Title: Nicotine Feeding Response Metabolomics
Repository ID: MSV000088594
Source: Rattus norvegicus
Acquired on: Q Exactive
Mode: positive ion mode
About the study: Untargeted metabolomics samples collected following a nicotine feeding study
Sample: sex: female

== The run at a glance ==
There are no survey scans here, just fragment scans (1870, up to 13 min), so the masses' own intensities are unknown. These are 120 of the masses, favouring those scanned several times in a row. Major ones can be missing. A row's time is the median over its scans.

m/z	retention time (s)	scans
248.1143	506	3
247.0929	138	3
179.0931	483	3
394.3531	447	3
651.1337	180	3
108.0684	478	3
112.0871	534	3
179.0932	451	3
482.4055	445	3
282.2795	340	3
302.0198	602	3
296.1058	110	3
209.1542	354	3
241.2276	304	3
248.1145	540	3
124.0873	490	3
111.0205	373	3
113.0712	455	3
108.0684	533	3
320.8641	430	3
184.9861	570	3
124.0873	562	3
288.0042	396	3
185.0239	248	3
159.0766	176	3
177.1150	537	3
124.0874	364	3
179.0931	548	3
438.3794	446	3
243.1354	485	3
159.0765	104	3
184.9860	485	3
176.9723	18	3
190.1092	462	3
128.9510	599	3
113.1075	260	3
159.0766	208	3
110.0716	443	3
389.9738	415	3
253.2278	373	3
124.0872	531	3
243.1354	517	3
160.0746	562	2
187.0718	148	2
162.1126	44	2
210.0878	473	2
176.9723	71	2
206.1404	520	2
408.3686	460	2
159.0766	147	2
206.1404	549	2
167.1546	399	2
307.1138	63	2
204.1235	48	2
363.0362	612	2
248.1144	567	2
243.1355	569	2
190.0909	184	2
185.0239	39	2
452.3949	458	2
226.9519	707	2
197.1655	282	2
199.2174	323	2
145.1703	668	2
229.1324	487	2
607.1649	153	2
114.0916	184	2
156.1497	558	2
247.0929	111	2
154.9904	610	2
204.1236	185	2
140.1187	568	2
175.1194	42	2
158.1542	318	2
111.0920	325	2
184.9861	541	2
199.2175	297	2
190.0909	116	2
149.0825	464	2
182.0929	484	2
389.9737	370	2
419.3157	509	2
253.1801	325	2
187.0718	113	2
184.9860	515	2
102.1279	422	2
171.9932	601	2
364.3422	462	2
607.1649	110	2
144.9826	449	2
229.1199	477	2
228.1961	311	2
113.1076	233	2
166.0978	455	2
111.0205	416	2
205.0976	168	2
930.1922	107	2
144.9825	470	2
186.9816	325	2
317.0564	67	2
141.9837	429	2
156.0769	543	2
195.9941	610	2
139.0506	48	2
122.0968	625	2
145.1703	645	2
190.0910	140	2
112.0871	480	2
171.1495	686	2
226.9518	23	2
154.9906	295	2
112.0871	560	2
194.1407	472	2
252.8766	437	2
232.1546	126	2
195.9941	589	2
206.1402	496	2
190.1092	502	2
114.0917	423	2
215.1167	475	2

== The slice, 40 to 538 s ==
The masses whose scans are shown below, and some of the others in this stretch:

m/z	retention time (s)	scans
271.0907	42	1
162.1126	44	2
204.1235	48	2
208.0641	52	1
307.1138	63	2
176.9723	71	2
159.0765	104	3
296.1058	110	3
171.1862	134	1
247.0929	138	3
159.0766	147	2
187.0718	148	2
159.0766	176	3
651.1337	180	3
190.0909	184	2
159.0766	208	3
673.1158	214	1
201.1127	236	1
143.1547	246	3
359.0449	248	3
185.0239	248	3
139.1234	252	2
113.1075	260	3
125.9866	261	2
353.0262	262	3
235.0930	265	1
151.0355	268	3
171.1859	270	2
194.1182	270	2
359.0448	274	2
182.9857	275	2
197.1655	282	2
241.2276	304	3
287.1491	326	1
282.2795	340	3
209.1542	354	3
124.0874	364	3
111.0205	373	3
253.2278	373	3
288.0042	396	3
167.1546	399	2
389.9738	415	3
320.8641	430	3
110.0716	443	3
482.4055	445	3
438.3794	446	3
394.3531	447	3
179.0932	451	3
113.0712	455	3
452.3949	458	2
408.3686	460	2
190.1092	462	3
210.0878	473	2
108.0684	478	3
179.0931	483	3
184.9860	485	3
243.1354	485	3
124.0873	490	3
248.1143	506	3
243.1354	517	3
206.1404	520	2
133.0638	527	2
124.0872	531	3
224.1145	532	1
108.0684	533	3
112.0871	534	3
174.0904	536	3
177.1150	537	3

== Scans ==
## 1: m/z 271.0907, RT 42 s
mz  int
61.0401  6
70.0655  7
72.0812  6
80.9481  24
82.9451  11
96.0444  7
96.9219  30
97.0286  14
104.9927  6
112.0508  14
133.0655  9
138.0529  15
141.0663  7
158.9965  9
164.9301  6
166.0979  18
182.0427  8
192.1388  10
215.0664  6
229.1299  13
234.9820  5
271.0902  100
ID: The ion is C9H16N2NaO6+. This ion alone may not settle the call.

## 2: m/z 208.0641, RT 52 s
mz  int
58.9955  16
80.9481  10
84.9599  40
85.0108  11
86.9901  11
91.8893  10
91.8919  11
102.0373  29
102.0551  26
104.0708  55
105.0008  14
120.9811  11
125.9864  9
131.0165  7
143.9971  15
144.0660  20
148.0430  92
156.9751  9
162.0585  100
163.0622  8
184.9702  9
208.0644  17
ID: Likely formula C7H13NO4S ([M+H]+, ion C7H14NO4S+). (p = 0.83). Likely class: Carboxylic acids and derivatives.
Assigned peaks: 58.9955 = C2H3S+ | 85.0108 = C4H5S+ | 86.9901 = C3H3OS+ | 102.0373 = C4H8NS+ | 102.0551 = C4H8NO2+ | 104.0708 = C4H10NO2+ | 105.0008 = C3H5O2S+ | 125.9864 = CH4NO4S+ | 131.0165 = C5H7O2S+ | 144.0660 = C6H10NO3+ | 148.0430 = C5H10NO2S+ | 162.0585 = C6H12NO2S+ | 208.0644 = precursor

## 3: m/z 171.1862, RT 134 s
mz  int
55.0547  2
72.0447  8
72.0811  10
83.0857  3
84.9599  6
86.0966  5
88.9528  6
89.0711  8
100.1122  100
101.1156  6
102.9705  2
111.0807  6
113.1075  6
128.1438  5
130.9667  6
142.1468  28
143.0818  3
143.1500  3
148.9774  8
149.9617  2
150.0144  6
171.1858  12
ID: Likely formula C10H22N2 ([M+H]+, ion C10H23N2+). (p = 0.87).
Structure candidates for C10H22N2 [M+H]+, most likely first: N,N,N',N'-tetraethylethene-1,2-diamine, CCN(C=CN(CC)CC)CC: 15% | not listed: 85%
Assigned peaks: 72.0811 = C4H10N+ | 86.0966 = C5H12N+ | 100.1122 = C6H14N+ | 113.1075 = C6H13N2+ | 128.1438 = C8H18N+ | 171.1858 = precursor

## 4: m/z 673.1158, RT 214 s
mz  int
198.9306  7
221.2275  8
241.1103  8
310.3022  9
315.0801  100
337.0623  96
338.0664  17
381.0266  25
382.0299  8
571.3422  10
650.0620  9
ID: Possibly a dimer of the ion at 337.0623. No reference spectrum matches. Tentative formulas, best first: C21H31N4O17P2+, score 0.14.

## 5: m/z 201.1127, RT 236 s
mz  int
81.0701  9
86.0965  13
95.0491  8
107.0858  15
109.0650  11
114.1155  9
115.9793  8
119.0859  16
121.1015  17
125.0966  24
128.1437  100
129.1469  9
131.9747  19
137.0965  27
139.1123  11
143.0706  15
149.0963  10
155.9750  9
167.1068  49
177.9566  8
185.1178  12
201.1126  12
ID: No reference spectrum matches. Formula: undetermined. Neutral losses: CH2O2 + H2O to 137.0965. By mass alone: 149.0963 C10H13O+, 143.0706 C7H11O3+, 139.1123 C9H15O+, 137.0965 C9H13O+, 125.0966 C8H13O+, 121.1015 C9H13+, 109.0650 C7H9O+, 107.0858 C8H11+, 95.0491 C6H7O+, 81.0701 C6H9+.

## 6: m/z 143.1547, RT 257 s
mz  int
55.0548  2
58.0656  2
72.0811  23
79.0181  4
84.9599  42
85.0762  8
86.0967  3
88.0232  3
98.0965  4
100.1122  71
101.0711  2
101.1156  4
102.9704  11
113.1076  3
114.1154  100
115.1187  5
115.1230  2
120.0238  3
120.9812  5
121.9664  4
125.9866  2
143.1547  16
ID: Likely formula C8H18N2 ([M+H]+, ion C8H19N2+). (p = 0.75).
Assigned peaks: 72.0811 = C4H10N+ | 85.0762 = C4H9N2+ | 98.0965 = C6H12N+ | 100.1122 = C6H14N+ | 143.1547 = precursor

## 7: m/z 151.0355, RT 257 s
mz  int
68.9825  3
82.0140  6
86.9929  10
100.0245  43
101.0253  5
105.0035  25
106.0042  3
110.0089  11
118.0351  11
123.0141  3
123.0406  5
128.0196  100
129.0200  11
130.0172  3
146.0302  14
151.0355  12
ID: Reads as magnesium adduct ion (MgC5H7N2O2+). (p = 0.79)

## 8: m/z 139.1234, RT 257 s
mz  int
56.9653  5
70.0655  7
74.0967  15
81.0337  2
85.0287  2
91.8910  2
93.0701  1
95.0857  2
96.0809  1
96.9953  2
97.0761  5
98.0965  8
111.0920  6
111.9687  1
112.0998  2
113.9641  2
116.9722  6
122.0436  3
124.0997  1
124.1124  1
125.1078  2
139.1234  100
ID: Ion formula probably C8H15N2+. This spectrum alone may not be enough to confirm it. (p = 0.77).
Assigned peaks: 70.0655 = C4H8N+ | 74.0967 = C4H12N+ | 93.0701 = C7H9+ | 95.0857 = C7H11+ | 96.0809 = C6H10N+ | 97.0761 = C5H9N2+ | 98.0965 = C6H12N+ | 111.0920 = C6H11N2+ | 125.1078 = C7H13N2+ | 139.1234 = precursor

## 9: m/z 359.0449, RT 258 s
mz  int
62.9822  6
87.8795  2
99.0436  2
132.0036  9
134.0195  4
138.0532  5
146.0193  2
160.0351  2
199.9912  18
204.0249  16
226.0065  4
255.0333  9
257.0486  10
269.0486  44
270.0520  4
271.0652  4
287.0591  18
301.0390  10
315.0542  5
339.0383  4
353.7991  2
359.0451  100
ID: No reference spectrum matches. Tentative formulas, best first: C15H11N4O5S+, score 0.44. Neutral losses: CO2 to 315.0542.

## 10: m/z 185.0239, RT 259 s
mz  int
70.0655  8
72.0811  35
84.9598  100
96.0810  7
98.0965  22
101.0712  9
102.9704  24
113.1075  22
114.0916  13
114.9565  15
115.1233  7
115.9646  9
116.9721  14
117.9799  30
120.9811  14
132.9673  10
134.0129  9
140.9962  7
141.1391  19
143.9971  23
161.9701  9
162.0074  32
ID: Reads as inorganic or metal-containing ion. A better scan would help confirm this. (p = 0.78)

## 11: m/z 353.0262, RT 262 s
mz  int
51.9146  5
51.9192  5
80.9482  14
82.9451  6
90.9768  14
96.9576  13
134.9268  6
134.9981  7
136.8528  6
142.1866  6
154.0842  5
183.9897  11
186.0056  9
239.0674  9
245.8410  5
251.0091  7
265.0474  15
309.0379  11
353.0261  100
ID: Reads as inorganic or metal-containing ion. A better scan would help confirm this. (p = 0.78)

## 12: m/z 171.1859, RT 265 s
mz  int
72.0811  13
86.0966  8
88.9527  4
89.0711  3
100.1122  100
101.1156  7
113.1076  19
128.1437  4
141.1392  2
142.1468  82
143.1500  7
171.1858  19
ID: Likely formula C10H22N2 ([M+H]+, ion C10H23N2+). (p = 0.88).
Structure candidates for C10H22N2 [M+H]+, most likely first: N,N,N',N'-tetraethylethene-1,2-diamine, CCN(C=CN(CC)CC)CC: 15% | not listed: 85%
Assigned peaks: 72.0811 = C4H10N+ | 86.0966 = C5H12N+ | 100.1122 = C6H14N+ | 113.1076 = C6H13N2+ | 128.1437 = C8H18N+ | 171.1858 = precursor

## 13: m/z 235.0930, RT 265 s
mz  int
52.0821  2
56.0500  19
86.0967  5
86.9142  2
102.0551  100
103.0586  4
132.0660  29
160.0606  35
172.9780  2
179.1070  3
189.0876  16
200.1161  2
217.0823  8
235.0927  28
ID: Likely Ethylenediaminetriacetic acid, O=C(O)CNCCN(CC(=O)O)CC(=O)O (C8H14N2O6, [M+H]+). (p = 0.70). Likely class: Carboxylic acids and derivatives.
Structure candidates for C8H14N2O6 [M+H]+, most likely first: Ethylenediaminetriacetic acid, O=C(O)CNCCN(CC(=O)O)CC(=O)O: 70% | not listed: 30%
Assigned peaks: 56.0500 = C3H6N+ | 86.0967 = C5H12N+ | 102.0551 = C4H8NO2+ | 132.0660 = C5H10NO3+ | 160.0606 = C6H10NO4+ | 189.0876 = C7H13N2O4+ | 217.0823 = C8H13N2O5+ | 235.0927 = precursor

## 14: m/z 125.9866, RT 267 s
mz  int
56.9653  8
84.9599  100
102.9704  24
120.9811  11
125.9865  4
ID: Reads as calcium adduct ion (CaC3H4NO2+). (p = 0.65)

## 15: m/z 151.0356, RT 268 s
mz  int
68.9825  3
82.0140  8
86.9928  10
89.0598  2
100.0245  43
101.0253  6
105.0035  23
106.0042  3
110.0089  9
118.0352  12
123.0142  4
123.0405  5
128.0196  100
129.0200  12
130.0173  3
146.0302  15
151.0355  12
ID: Reads as magnesium adduct ion (MgC5H7N2O2+). (p = 0.79)

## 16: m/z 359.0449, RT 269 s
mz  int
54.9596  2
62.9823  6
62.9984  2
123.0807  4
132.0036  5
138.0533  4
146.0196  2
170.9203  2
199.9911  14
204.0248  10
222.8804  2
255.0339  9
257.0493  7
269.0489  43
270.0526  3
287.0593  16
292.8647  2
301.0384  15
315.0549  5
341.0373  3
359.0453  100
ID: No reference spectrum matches. Tentative formulas, best first: C15H11N4O5S+, score 0.55. The first would be C15H10N4O5S as [M+H]+. Assuming C15H11N4O5S+: assigned ions: 315.0549 C14H11N4O3S+, 301.0384 C13H9N4O3S+, 287.0593 C13H11N4O2S+, 269.0489 C13H9N4OS+, 257.0493 C12H9N4OS+, 255.0339 C12H7N4OS+, 146.0196 C3H4N3O4+. Neutral losses: CO2 to 315.0549.

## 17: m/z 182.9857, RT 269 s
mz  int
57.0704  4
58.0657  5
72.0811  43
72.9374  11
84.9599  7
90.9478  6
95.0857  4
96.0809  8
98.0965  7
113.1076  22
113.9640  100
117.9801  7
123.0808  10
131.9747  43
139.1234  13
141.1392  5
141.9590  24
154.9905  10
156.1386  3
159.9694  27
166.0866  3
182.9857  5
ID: Reads as iron adduct ion (FeC5H7N2O2+). (p = 0.82)

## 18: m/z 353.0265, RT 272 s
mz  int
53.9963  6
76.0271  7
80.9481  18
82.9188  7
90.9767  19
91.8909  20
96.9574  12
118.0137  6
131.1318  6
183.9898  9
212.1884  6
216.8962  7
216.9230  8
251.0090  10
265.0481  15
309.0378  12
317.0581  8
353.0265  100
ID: Reads as inorganic or metal-containing ion. A better scan would help confirm this. (p = 0.78)

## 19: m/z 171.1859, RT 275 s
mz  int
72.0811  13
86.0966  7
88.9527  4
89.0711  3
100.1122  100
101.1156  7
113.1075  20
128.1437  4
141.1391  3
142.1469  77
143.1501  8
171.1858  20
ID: Likely formula C10H22N2 ([M+H]+, ion C10H23N2+). (p = 0.88).
Structure candidates for C10H22N2 [M+H]+, most likely first: N,N,N',N'-tetraethylethene-1,2-diamine, CCN(C=CN(CC)CC)CC: 15% | not listed: 85%
Assigned peaks: 72.0811 = C4H10N+ | 86.0966 = C5H12N+ | 100.1122 = C6H14N+ | 113.1075 = C6H13N2+ | 171.1858 = precursor

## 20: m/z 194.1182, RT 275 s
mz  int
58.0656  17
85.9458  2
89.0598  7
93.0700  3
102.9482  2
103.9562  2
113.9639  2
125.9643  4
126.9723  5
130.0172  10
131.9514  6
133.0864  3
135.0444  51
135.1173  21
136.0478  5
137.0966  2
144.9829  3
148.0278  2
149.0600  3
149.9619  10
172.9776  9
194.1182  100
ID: Ion formula probably C11H16NO2+. (p = 0.66).
Structure candidates for C11H16NO2 [M]+, most likely first: (3-carboxyphenyl)methyl-trimethylazanium, C[N+](C)(C)Cc1cccc(C(=O)O)c1: 46% | (4-carboxyphenyl)methyl-trimethylazanium, C[N+](C)(C)Cc1ccc(C(=O)O)cc1: 5% | not listed: 49%
Assigned peaks: 58.0656 = C3H8N+ | 93.0700 = C7H9+ | 135.0444 = C8H7O2+ | 135.1173 = C10H15+ | 137.0966 = C9H13O+ | 149.0600 = C9H9O2+ | 194.1182 = precursor

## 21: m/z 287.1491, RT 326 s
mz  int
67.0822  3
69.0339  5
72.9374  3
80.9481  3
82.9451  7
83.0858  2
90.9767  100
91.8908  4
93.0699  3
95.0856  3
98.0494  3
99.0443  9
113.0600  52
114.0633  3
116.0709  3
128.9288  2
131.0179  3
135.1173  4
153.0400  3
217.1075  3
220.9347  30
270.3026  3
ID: Ion formula probably C14H23O6+. Some main peaks are unassigned, so the spectrum may be mixed.

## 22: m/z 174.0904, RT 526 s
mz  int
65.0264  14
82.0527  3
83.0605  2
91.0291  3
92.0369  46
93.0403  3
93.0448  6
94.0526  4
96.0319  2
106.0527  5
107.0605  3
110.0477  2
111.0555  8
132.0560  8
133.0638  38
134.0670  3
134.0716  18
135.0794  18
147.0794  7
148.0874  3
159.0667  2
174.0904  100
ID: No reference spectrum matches. Formula: undetermined. Neutral losses: HCN to 147.0794. By mass alone: 134.0716 C7H8N3+, 132.0560 C7H6N3+, 107.0605 C6H7N2+.

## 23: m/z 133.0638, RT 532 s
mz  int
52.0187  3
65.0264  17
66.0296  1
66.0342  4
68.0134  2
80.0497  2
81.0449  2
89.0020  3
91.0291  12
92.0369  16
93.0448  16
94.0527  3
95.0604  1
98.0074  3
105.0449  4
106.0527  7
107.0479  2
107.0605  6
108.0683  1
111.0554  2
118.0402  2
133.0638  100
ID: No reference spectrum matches. Formula: undetermined. Neutral losses: HCN to 106.0527. By mass alone: 118.0402 C6H4N3+, 105.0449 C6H5N2+, 93.0448 C5H5N2+, 91.0291 C5H3N2+, 66.0342 C4H4N+.

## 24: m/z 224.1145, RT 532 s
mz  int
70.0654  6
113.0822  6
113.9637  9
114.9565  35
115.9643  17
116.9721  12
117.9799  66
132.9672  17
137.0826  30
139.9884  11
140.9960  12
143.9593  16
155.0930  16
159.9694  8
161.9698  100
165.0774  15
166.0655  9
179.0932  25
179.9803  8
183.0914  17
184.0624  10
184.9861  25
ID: Ion formula probably C9H14N5O2+. This ion alone may not settle the call. Some main peaks are unassigned, so the spectrum may be mixed.

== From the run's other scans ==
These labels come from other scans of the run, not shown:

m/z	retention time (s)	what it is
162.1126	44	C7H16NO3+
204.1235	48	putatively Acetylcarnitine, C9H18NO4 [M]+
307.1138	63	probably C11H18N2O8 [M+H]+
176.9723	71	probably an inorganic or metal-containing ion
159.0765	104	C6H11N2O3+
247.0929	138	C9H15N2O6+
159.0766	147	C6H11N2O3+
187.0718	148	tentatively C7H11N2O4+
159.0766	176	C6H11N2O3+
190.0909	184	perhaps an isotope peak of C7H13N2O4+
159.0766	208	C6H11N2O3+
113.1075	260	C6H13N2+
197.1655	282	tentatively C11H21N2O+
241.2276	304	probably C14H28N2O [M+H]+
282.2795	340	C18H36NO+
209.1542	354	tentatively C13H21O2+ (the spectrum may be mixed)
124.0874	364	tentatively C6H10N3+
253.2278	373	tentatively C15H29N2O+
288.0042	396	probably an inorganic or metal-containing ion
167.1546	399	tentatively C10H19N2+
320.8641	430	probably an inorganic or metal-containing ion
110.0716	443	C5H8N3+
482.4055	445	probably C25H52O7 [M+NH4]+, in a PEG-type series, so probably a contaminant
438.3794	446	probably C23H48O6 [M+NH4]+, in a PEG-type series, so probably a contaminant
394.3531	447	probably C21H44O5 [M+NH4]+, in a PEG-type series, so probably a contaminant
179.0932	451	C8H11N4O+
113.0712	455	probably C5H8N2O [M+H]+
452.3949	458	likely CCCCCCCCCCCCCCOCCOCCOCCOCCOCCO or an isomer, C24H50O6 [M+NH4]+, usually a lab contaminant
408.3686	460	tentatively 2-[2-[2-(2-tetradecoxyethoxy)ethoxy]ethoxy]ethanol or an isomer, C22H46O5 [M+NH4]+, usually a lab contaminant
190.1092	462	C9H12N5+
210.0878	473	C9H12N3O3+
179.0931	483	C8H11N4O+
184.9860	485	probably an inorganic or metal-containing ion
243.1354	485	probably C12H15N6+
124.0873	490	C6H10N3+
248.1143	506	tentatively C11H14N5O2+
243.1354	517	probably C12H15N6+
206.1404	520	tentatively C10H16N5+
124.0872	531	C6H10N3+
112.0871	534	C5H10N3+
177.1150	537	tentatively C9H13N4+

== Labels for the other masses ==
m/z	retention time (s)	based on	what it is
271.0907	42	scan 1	probably C9H16N2NaO6+
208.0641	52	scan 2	probably C7H13NO4S [M+H]+
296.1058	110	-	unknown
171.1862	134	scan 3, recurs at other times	probably C10H22N2 [M+H]+ (perhaps background, or a peak's tail)
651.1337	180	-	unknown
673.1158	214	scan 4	unknown
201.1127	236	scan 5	unknown
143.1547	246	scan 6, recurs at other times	probably C8H18N2 [M+H]+ (perhaps background, or a peak's tail)
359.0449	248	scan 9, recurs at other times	unknown (perhaps background, or a peak's tail)
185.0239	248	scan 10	probably an inorganic or metal-containing ion
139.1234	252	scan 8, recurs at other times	tentatively C8H15N2+ (perhaps background, or a peak's tail)
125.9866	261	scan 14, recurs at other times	probably a calcium adduct ion (perhaps background, or a peak's tail)
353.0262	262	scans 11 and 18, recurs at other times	probably an inorganic or metal-containing ion (perhaps background, or a peak's tail)
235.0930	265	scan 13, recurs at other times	likely Ethylenediaminetriacetic acid, C8H14N2O6 [M+H]+ (perhaps background, or a peak's tail)
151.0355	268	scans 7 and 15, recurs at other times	probably a magnesium adduct ion (perhaps background, or a peak's tail)
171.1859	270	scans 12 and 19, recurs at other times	probably C10H22N2 [M+H]+ (perhaps background, or a peak's tail)
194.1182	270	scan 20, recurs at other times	tentatively C11H16NO2+ (perhaps background, or a peak's tail)
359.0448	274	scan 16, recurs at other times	unknown (perhaps background, or a peak's tail)
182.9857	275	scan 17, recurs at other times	probably an iron adduct ion (perhaps background, or a peak's tail)
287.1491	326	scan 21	tentatively C14H23O6+ (the spectrum may be mixed)
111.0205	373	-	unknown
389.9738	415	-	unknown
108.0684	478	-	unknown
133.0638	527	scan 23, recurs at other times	unknown (perhaps background, or a peak's tail)
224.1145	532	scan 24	tentatively C9H14N5O2+ (the spectrum may be mixed)
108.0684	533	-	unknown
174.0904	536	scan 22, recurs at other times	unknown (perhaps background, or a peak's tail)